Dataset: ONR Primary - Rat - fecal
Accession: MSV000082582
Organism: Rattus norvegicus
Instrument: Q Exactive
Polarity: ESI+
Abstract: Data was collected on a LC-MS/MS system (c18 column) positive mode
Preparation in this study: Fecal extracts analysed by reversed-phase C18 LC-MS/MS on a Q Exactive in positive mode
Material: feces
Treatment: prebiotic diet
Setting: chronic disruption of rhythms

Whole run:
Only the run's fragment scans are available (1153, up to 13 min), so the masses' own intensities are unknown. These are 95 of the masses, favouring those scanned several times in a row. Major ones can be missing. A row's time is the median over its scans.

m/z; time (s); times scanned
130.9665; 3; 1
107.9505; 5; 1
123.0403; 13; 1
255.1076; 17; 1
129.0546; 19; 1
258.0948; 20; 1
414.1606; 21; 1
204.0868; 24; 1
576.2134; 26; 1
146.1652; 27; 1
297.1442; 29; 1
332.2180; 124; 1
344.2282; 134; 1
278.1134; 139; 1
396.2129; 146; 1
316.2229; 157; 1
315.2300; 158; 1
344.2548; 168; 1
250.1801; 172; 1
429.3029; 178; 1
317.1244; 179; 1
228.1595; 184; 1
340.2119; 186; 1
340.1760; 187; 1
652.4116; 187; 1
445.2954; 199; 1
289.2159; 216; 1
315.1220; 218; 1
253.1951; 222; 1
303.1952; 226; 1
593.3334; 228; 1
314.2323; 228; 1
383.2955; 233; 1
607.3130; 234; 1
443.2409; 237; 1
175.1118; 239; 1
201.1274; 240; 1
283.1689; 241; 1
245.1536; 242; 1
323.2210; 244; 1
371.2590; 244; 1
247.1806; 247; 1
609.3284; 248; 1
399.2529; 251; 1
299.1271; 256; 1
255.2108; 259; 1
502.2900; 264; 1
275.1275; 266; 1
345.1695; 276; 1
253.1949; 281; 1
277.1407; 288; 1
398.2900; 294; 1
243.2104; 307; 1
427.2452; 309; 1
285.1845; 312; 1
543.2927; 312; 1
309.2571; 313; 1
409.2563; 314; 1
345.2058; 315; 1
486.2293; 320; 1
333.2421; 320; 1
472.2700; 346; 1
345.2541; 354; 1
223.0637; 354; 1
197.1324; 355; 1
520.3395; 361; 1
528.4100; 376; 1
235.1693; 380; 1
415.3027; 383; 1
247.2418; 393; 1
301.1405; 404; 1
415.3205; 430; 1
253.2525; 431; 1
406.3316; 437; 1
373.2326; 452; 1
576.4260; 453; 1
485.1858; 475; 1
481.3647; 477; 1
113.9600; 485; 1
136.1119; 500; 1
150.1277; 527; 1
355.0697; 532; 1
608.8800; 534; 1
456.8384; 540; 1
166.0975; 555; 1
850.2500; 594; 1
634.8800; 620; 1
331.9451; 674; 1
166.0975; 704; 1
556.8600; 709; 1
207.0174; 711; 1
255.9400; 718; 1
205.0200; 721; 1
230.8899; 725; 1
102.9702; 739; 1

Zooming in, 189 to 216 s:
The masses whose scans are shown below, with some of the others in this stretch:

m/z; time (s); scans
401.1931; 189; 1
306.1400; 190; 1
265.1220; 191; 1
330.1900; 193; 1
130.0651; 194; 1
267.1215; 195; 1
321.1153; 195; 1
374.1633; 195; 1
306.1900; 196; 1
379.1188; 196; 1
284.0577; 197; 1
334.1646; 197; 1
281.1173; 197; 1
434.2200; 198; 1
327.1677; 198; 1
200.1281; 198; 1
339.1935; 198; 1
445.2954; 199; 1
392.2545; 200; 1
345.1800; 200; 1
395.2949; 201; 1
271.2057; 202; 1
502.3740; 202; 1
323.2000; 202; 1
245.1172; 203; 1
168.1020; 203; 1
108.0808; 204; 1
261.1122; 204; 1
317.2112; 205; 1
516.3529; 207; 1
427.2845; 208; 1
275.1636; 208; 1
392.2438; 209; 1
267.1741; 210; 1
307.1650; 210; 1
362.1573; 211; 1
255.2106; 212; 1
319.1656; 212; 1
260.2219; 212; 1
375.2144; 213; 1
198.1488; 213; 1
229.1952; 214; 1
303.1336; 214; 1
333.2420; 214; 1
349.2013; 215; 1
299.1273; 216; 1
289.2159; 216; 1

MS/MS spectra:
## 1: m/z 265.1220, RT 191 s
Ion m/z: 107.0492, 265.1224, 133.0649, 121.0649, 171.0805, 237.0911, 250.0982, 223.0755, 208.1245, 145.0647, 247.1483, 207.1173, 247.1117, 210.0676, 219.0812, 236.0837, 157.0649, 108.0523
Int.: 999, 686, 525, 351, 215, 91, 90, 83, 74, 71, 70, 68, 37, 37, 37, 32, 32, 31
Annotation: The ion is C18H17O2+. (p = 1.00).
Peaks:
  107.0492 C7H7O+
  121.0649 C8H9O+
  133.0649 C9H9O+
  145.0647 C10H9O+
  171.0805 C12H11O+ (loss of C6H6O)
  207.1173 C16H15+ (loss of C2H2O2)
  223.0755 C15H11O2+ (loss of C3H6)
  237.0911 C16H13O2+ (loss of C2H4)
  265.1224 precursor

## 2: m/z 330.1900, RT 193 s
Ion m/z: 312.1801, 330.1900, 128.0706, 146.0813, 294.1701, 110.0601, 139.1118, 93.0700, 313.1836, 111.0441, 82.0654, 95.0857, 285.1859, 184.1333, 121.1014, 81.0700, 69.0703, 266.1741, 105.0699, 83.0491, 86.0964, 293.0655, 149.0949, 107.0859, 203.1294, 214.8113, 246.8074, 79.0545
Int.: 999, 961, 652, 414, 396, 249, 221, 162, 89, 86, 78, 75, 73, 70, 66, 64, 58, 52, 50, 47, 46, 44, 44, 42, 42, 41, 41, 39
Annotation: Best formula C16H27NO6 as [M+H]+; not identified further.
Peaks:
  69.0703 C5H9+
  81.0700 C6H9+
  82.0654 C5H8N+
  83.0491 C5H7O+
  86.0964 C5H12N+
  93.0700 C7H9+
  95.0857 C7H11+
  105.0699 C8H9+
  107.0859 C8H11+
  110.0601 C6H8NO+
  111.0441 C6H7O2+
  121.1014 C9H13+
  128.0706 C6H10NO2+
  139.1118 C9H15O+
  146.0813 C6H12NO3+
  184.1333 C10H18NO2+
  266.1741 C15H24NO3+ (loss of CH2O2 + H2O)
  294.1701 C16H24NO4+ (loss of 2 H2O)
  312.1801 C16H26NO5+ (loss of H2O)
  330.1900 precursor

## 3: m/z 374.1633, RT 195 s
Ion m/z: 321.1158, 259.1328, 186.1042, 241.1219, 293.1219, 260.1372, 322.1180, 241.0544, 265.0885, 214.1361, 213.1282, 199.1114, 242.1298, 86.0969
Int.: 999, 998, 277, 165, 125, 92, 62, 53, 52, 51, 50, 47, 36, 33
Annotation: Likely formula C17H24O6S ([M+NH4]+, ion C17H28NO6S+). (p = 0.95).
Peaks:
  186.1042 C13H14O+•
  199.1114 C14H15O+
  213.1282 C15H17O+
  241.0544 C11H13O4S+
  241.1219 C16H17O2+
  259.1328 C16H19O3+
  265.0885 C14H17O3S+
  293.1219 C16H21O3S+
  321.1158 C17H21O4S+ (loss of 2 H2O + NH3)

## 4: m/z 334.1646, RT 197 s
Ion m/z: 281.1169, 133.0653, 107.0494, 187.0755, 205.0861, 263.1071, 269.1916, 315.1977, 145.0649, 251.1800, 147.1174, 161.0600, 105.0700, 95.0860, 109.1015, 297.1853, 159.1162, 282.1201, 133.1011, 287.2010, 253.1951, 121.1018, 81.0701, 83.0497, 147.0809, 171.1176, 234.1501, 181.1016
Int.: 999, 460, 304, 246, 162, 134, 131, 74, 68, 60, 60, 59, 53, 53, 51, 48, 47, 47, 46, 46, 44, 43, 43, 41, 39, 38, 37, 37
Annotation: Likely formula C18H20O5 ([M+NH4]+, ion C18H24NO5+). (p = 0.94).
Peaks:
  81.0701 C6H9+
  83.0497 C5H7O+
  95.0860 C7H11+
  105.0700 C8H9+
  107.0494 C7H7O+
  109.1015 C8H13+
  121.1018 C9H13+
  133.0653 C9H9O+
  133.1011 C10H13+
  145.0649 C10H9O+
  147.1174 C11H15+
  159.1162 C12H15+
  161.0600 C10H9O2+
  187.0755 C12H11O2+
  205.0861 C12H13O3+
  263.1071 C18H15O2+
  281.1169 C18H17O3+ (loss of 2 H2O + NH3)

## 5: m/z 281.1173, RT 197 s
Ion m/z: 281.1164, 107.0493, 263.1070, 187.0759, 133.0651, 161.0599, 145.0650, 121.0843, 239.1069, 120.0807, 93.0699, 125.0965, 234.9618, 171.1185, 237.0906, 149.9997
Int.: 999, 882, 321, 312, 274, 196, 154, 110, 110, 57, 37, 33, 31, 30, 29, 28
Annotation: Comes out with scan 4, and together they fit one molecule, C18H20O5, as [M+NH4]+ there and [M+H-2H2O]+ here. That would make the ion C18H17O3+.
Peaks:
  93.0699 C7H9+
  107.0493 C7H7O+
  133.0651 C9H9O+
  145.0650 C10H9O+
  161.0599 C10H9O2+
  187.0759 C12H11O2+ (loss of C6H6O)
  239.1069 C16H15O2+ (loss of C2H2O)
  263.1070 C18H15O2+ (loss of H2O)
  281.1164 precursor

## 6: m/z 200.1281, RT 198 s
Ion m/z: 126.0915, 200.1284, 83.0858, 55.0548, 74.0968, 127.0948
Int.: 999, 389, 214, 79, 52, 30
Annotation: The ion is C10H18NO3+. (p = 1.00).
Peaks:
  55.0548 C4H7+
  74.0968 C4H12N+
  83.0858 C6H11+
  126.0915 C7H12NO+ (loss of C3H6O2)
  200.1284 precursor

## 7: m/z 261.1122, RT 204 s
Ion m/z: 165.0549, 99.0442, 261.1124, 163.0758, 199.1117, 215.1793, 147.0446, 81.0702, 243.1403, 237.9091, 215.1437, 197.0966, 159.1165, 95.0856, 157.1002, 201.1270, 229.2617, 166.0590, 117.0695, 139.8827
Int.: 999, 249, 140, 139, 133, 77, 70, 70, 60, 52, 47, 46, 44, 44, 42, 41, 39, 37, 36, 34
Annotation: The ion is C15H17O4+. (p = 1.00).
Peaks:
  81.0702 C6H9+
  95.0856 C7H11+
  99.0442 C5H7O2+
  147.0446 C9H7O2+
  159.1165 C12H15+
  163.0758 C10H11O2+ (loss of C5H6O2)
  165.0549 C9H9O3+ (loss of C6H8O)
  197.0966 C14H13O+ (loss of CH2O2 + H2O)
  199.1117 C14H15O+ (loss of CH2O3)
  261.1124 precursor

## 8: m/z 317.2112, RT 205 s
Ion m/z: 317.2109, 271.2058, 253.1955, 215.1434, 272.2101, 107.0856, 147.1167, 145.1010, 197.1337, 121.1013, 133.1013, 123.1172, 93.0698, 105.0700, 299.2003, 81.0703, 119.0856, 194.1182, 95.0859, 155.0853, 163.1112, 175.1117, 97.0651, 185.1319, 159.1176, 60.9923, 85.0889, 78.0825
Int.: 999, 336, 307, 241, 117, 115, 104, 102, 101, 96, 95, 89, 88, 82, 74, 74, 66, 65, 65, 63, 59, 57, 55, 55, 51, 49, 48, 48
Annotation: Likely formula C20H28O3 ([M+H]+, ion C20H29O3+). (p = 0.82).
Possible structures for C20H28O3 [M+H]+ (probability):
  C=C1C(=O)C23CCC1CC2C1(C)CCCC(C)(C(=O)O)C1CC3: 0.07
  C=C1C(=O)C23CCC4C(C)(C(=O)O)CCCC4(C)C2CCC1C3: 0.05
  CCC1(C)CC2C3(C1)C(=O)CC1C4(C)CCCC1(OC4=O)C23C: 0.04
  none of these: 0.84
Peaks:
  60.9923 CHO3+
  81.0703 C6H9+
  93.0698 C7H9+
  95.0859 C7H11+
  97.0651 C6H9O+
  105.0700 C8H9+
  107.0856 C8H11+
  119.0856 C9H11+
  121.1013 C9H13+
  123.1172 C9H15+
  133.1013 C10H13+
  145.1010 C11H13+
  147.1167 C11H15+
  155.0853 C12H11+
  159.1176 C12H15+
  163.1112 C11H15O+
  175.1117 C12H15O+
  185.1319 C14H17+
  197.1337 C15H17+
  215.1434 C15H19O+
  253.1955 C19H25+ (loss of CH2O2 + H2O)
  271.2058 C19H27O+ (loss of CH2O2)
  299.2003 C20H27O2+ (loss of H2O)
  317.2109 precursor

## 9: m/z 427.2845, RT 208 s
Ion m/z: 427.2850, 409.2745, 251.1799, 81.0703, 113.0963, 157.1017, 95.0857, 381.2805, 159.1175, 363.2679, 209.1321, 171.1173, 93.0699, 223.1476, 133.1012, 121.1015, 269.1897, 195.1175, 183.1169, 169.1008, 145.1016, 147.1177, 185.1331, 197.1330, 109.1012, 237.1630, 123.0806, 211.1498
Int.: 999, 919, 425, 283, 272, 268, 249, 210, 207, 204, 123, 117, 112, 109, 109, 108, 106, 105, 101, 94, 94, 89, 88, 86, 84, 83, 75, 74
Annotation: The ion is C27H39O4+. (p = 1.00).
Peaks:
  81.0703 C6H9+
  93.0699 C7H9+
  95.0857 C7H11+
  109.1012 C8H13+
  113.0963 C7H13O+
  121.1015 C9H13+
  123.0806 C8H11O+
  133.1012 C10H13+
  145.1016 C11H13+
  147.1177 C11H15+
  157.1017 C12H13+
  159.1175 C12H15+
  169.1008 C13H13+
  171.1173 C13H15+
  183.1169 C14H15+
  185.1331 C14H17+
  195.1175 C15H15+
  197.1330 C15H17+
  209.1321 C16H17+
  223.1476 C17H19+
  237.1630 C18H21+
  251.1799 C19H23+
  269.1897 C19H25O+
  363.2679 C26H35O+ (loss of CH2O2 + H2O)
  381.2805 C26H37O2+ (loss of CH2O2)
  409.2745 C27H37O3+ (loss of H2O)
  427.2850 precursor

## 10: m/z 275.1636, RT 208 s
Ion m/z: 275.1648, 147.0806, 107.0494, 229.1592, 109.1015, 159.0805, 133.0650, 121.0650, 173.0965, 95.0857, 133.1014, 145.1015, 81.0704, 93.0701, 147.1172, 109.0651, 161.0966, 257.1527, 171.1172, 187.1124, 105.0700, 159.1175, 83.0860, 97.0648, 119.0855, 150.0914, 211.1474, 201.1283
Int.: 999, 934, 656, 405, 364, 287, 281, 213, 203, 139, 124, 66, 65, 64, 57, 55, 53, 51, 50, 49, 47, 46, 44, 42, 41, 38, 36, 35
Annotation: Likely formula C17H22O3 ([M+H]+, ion C17H23O3+). (p = 0.97).
Possible structures for C17H22O3 [M+H]+ (probability):
  Podocarpic acid, CC1(C(=O)O)CCCC2(C)c3cc(O)ccc3CCC12: 0.18
  13-Hydroxy-8,11,13-podocarpatrien-18-oic acid, CC1(C(=O)O)CCCC2(C)c3ccc(O)cc3CCC12: 0.09
  CC12CCC(=O)C=C1CCC1C2=CCCC1(C)C(=O)O: 0.07
  none of these: 0.66
Peaks:
  81.0704 C6H9+
  83.0860 C6H11+
  93.0701 C7H9+
  95.0857 C7H11+
  97.0648 C6H9O+
  105.0700 C8H9+
  107.0494 C7H7O+
  109.0651 C7H9O+
  109.1015 C8H13+
  119.0855 C9H11+
  121.0650 C8H9O+
  133.0650 C9H9O+
  133.1014 C10H13+
  145.1015 C11H13+
  147.0806 C10H11O+
  147.1172 C11H15+
  159.0805 C11H11O+
  159.1175 C12H15+
  161.0966 C11H13O+
  171.1172 C13H15+
  173.0965 C12H13O+
  187.1124 C13H15O+ (loss of C4H8O2)
  229.1592 C16H21O+ (loss of CH2O2)
  257.1527 C17H21O2+ (loss of H2O)
  275.1648 precursor

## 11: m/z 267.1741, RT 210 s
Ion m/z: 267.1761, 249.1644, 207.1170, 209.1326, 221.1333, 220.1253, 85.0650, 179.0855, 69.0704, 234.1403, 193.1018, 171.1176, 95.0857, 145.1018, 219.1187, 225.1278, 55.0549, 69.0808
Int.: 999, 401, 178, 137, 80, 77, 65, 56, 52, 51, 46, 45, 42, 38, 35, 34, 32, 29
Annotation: The ion is C19H23O+. (p = 0.99).
Peaks:
  55.0549 C4H7+
  69.0704 C5H9+
  85.0650 C5H9O+
  95.0857 C7H11+
  145.1018 C11H13+
  171.1176 C13H15+ (loss of C6H8O)
  179.0855 C14H11+ (loss of C5H12O)
  193.1018 C15H13+ (loss of C4H10O)
  207.1170 C16H15+ (loss of C3H8O)
  209.1326 C16H17+ (loss of C3H6O)
  220.1253 C17H16+•
  221.1333 C17H17+ (loss of C2H6O)
  225.1278 C16H17O+ (loss of C3H6)
  234.1403 C18H18+•
  249.1644 C19H21+ (loss of H2O)
  267.1761 precursor

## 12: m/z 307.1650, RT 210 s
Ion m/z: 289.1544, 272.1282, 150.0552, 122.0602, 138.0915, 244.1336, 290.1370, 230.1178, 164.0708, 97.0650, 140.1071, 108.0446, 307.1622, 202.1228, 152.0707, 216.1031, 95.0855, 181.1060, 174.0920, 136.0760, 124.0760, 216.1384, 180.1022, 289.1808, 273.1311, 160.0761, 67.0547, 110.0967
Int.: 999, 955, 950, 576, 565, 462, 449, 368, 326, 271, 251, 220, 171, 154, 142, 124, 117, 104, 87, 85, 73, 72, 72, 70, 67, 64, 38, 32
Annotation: The ion is C16H23N2O4+. (p = 0.98).
Peaks:
  95.0855 C7H11+
  97.0650 C6H9O+
  108.0446 C6H6NO+
  122.0602 C7H8NO+
  124.0760 C7H10NO+
  136.0760 C8H10NO+
  138.0915 C8H12NO+
  140.1071 C8H14NO+
  150.0552 C8H8NO2+
  152.0707 C8H10NO2+
  160.0761 C10H10NO+
  164.0708 C9H10NO2+
  174.0920 C11H12NO+
  180.1022 C10H14NO2+
  202.1228 C13H16NO+
  216.1031 C13H14NO2+ (loss of C3H9NO2)
  216.1384 C14H18NO+ (loss of C2H5NO3)
  230.1178 C14H16NO2+ (loss of C2H7NO2)
  244.1336 C15H18NO2+ (loss of CH5NO2)
  272.1282 C16H18NO3+ (loss of H2O + NH3)
  289.1544 C16H21N2O3+ (loss of H2O)
  307.1622 precursor

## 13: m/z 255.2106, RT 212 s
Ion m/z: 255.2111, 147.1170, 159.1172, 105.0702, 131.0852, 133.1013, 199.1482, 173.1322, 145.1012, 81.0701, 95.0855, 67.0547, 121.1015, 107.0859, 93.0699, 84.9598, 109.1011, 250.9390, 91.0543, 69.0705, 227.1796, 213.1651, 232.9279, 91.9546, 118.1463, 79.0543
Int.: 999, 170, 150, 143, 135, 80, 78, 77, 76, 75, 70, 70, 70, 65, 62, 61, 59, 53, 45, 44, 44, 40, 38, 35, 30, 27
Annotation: The ion is C19H27+. (p = 0.96).
Possible structures (probability):
  Androsterone, CC12CCC3C(CCC4CC(O)CCC43C)C1CCC2=O as [M+H-2H2O]+: 0.17
  CC12CCCC1C1=CC=C3C=CCCC3(C)C1CC2 as [M+H]+: 0.16
  none of these: 0.67
Peaks:
  67.0547 C5H7+
  69.0705 C5H9+
  79.0543 C6H7+
  81.0701 C6H9+
  91.0543 C7H7+
  93.0699 C7H9+
  95.0855 C7H11+
  105.0702 C8H9+
  107.0859 C8H11+
  109.1011 C8H13+
  121.1015 C9H13+
  131.0852 C10H11+
  133.1013 C10H13+
  145.1012 C11H13+
  147.1170 C11H15+
  159.1172 C12H15+ (loss of C7H12)
  173.1322 C13H17+ (loss of C6H10)
  199.1482 C15H19+ (loss of C4H8)
  213.1651 C16H21+ (loss of C3H6)
  227.1796 C17H23+ (loss of C2H4)
  255.2111 precursor

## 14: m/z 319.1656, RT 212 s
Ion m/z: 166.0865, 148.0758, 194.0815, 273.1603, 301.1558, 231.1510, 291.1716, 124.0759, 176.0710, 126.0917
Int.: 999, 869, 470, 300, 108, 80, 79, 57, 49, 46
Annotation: Likely formula C17H22N2O4 ([M+H]+, ion C17H23N2O4+). (p = 0.94).
Peaks:
  124.0759 C7H10NO+
  126.0917 C7H12NO+
  148.0758 C9H10NO+
  166.0865 C9H12NO2+
  176.0710 C10H10NO2+
  194.0815 C10H12NO3+
  273.1603 C16H21N2O2+ (loss of CH2O2)
  291.1716 C16H23N2O3+ (loss of CO)
  301.1558 C17H21N2O3+ (loss of H2O)

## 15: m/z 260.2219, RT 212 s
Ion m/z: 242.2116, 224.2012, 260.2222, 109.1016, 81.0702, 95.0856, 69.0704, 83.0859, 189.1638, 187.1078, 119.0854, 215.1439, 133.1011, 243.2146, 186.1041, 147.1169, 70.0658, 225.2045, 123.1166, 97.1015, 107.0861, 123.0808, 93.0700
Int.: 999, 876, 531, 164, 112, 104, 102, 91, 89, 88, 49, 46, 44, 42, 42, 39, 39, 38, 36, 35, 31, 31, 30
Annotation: Likely formula C14H29NO3 ([M+H]+, ion C14H30NO3+). (p = 0.99).
Peaks:
  69.0704 C5H9+
  81.0702 C6H9+
  83.0859 C6H11+
  95.0856 C7H11+
  109.1016 C8H13+
  119.0854 C9H11+
  133.1011 C10H13+
  189.1638 C14H21+
  224.2012 C14H26NO+ (loss of 2 H2O)
  242.2116 C14H28NO2+ (loss of H2O)
  260.2222 precursor

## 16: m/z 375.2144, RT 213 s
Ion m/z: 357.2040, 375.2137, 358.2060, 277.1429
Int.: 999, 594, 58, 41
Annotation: Likely formula C20H32O5 ([M+Na]+, ion C20H32NaO5+). (p = 0.95).
Possible structures for C20H32O5 [M+Na]+ (probability):
  Prostaglandin E2, CCCCCC(O)C=CC1C(O)CC(=O)C1CC=CCCCC(=O)O: 0.49
  PGI2, CCCCCC(O)C=CC1C(O)CC2OC(=CCCCC(=O)O)CC21: 0.26
  PGD2 (LMFA03010004), CCCCCC(O)C=CC1C(=O)CC(O)C1CC=CCCCC(=O)O: 0.07
  Prostaglandin H2, CCCCCC(O)C=CC1C2CC(OO2)C1CC=CCCCC(=O)O: 0.05
  none of these: 0.13
Peaks:
  277.1429 C16H21O4+
  357.2040 C20H30NaO4+ (loss of H2O)
  375.2137 precursor

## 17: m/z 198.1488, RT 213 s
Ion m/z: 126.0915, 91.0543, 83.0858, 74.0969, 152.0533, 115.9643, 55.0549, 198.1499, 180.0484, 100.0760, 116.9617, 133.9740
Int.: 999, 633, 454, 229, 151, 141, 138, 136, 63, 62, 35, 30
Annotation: The ion is C11H20NO2+. (p = 0.99).
Peaks:
  55.0549 C4H7+
  74.0969 C4H12N+
  83.0858 C6H11+
  91.0543 C7H7+
  100.0760 C5H10NO+ (loss of C6H10O)
  126.0915 C7H12NO+ (loss of C4H8O)
  198.1499 precursor

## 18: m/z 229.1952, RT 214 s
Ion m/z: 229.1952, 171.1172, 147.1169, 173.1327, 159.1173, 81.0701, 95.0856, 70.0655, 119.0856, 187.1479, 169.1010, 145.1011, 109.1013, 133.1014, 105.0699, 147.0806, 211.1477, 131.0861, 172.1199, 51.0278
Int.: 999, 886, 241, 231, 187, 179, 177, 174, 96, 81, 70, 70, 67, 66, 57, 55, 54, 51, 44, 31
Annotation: Precursor ion composition C17H25+; no structure assigned.
Peaks:
  81.0701 C6H9+
  95.0856 C7H11+
  105.0699 C8H9+
  109.1013 C8H13+
  119.0856 C9H11+
  131.0861 C10H11+ (loss of C7H14)
  133.1014 C10H13+ (loss of C7H12)
  145.1011 C11H13+ (loss of C6H12)
  147.1169 C11H15+ (loss of C6H10)
  159.1173 C12H15+ (loss of C5H10)
  171.1172 C13H15+ (loss of C4H10)
  173.1327 C13H17+ (loss of C4H8)
  187.1479 C14H19+ (loss of C3H6)
  229.1952 precursor

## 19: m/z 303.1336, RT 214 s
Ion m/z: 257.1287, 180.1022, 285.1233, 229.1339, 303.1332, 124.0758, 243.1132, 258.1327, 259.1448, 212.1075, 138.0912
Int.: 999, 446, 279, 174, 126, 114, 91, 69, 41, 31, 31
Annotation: Likely formula C16H18N2O4 ([M+H]+, ion C16H19N2O4+). (p = 0.93).
Possible structures for C16H18N2O4 [M+H]+ (probability):
  C=CC1=C(C)C(=CC2=C(C)C(CCC(=O)O)C(=O)N2)NC1=O: 0.17
  none of these: 0.83
Peaks:
  124.0758 C7H10NO+
  180.1022 C10H14NO2+
  229.1339 C14H17N2O+ (loss of C2H2O3)
  243.1132 C14H15N2O2+ (loss of C2H4O2)
  257.1287 C15H17N2O2+ (loss of CH2O2)
  259.1448 C15H19N2O2+ (loss of CO2)
  285.1233 C16H17N2O3+ (loss of H2O)
  303.1332 precursor

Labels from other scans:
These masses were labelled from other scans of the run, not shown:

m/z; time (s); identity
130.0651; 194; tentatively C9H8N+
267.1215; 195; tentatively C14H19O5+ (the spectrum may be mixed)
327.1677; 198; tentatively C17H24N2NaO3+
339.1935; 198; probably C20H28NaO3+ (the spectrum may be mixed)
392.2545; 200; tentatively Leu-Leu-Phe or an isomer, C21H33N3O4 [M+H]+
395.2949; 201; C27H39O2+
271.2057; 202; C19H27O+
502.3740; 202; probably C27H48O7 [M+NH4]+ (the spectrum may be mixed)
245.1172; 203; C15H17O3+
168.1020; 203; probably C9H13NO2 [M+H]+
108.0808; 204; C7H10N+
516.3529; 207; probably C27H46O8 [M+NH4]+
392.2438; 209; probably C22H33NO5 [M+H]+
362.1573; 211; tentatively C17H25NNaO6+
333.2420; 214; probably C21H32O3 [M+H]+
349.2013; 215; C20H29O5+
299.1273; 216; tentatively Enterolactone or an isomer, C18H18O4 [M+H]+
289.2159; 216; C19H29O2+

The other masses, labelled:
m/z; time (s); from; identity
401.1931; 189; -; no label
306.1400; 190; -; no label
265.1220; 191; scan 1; C18H17O2+
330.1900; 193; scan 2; probably C16H27NO6 [M+H]+
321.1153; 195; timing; probably [M+H-2H2O]+ of the molecule that gives 374.1633 (C17H24O6S)
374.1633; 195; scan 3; probably C17H24O6S [M+NH4]+
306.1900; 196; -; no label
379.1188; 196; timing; probably [M+Na]+ of the molecule that gives 374.1633 (C17H24O6S)
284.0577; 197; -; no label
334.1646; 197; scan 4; probably C18H20O5 [M+NH4]+
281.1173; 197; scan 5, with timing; probably [M+H-2H2O]+ of the molecule that gives 334.1646 (C18H20O5)
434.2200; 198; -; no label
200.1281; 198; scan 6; C10H18NO3+
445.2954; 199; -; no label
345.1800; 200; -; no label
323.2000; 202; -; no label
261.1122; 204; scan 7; C15H17O4+
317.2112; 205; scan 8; probably C20H28O3 [M+H]+
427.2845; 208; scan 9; C27H39O4+
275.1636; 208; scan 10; probably C17H22O3 [M+H]+
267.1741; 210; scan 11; C19H23O+
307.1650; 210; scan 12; C16H23N2O4+
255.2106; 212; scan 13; C19H27+
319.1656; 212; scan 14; probably C17H22N2O4 [M+H]+
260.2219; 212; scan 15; probably C14H29NO3 [M+H]+
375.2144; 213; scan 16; probably C20H32O5 [M+Na]+
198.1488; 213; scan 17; C11H20NO2+
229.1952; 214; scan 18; C17H25+
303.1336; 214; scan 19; probably C16H18N2O4 [M+H]+

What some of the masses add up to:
- At 195 s, 3 masses probably come from one molecule, C17H24O6S: 374.1633 [M+NH4]+, 379.1188 [M+Na]+ and 321.1153 [M+H-2H2O]+.
- At 197 s, 2 masses probably come from one molecule, C18H20O5: 334.1646 [M+NH4]+ and 281.1173 [M+H-2H2O]+.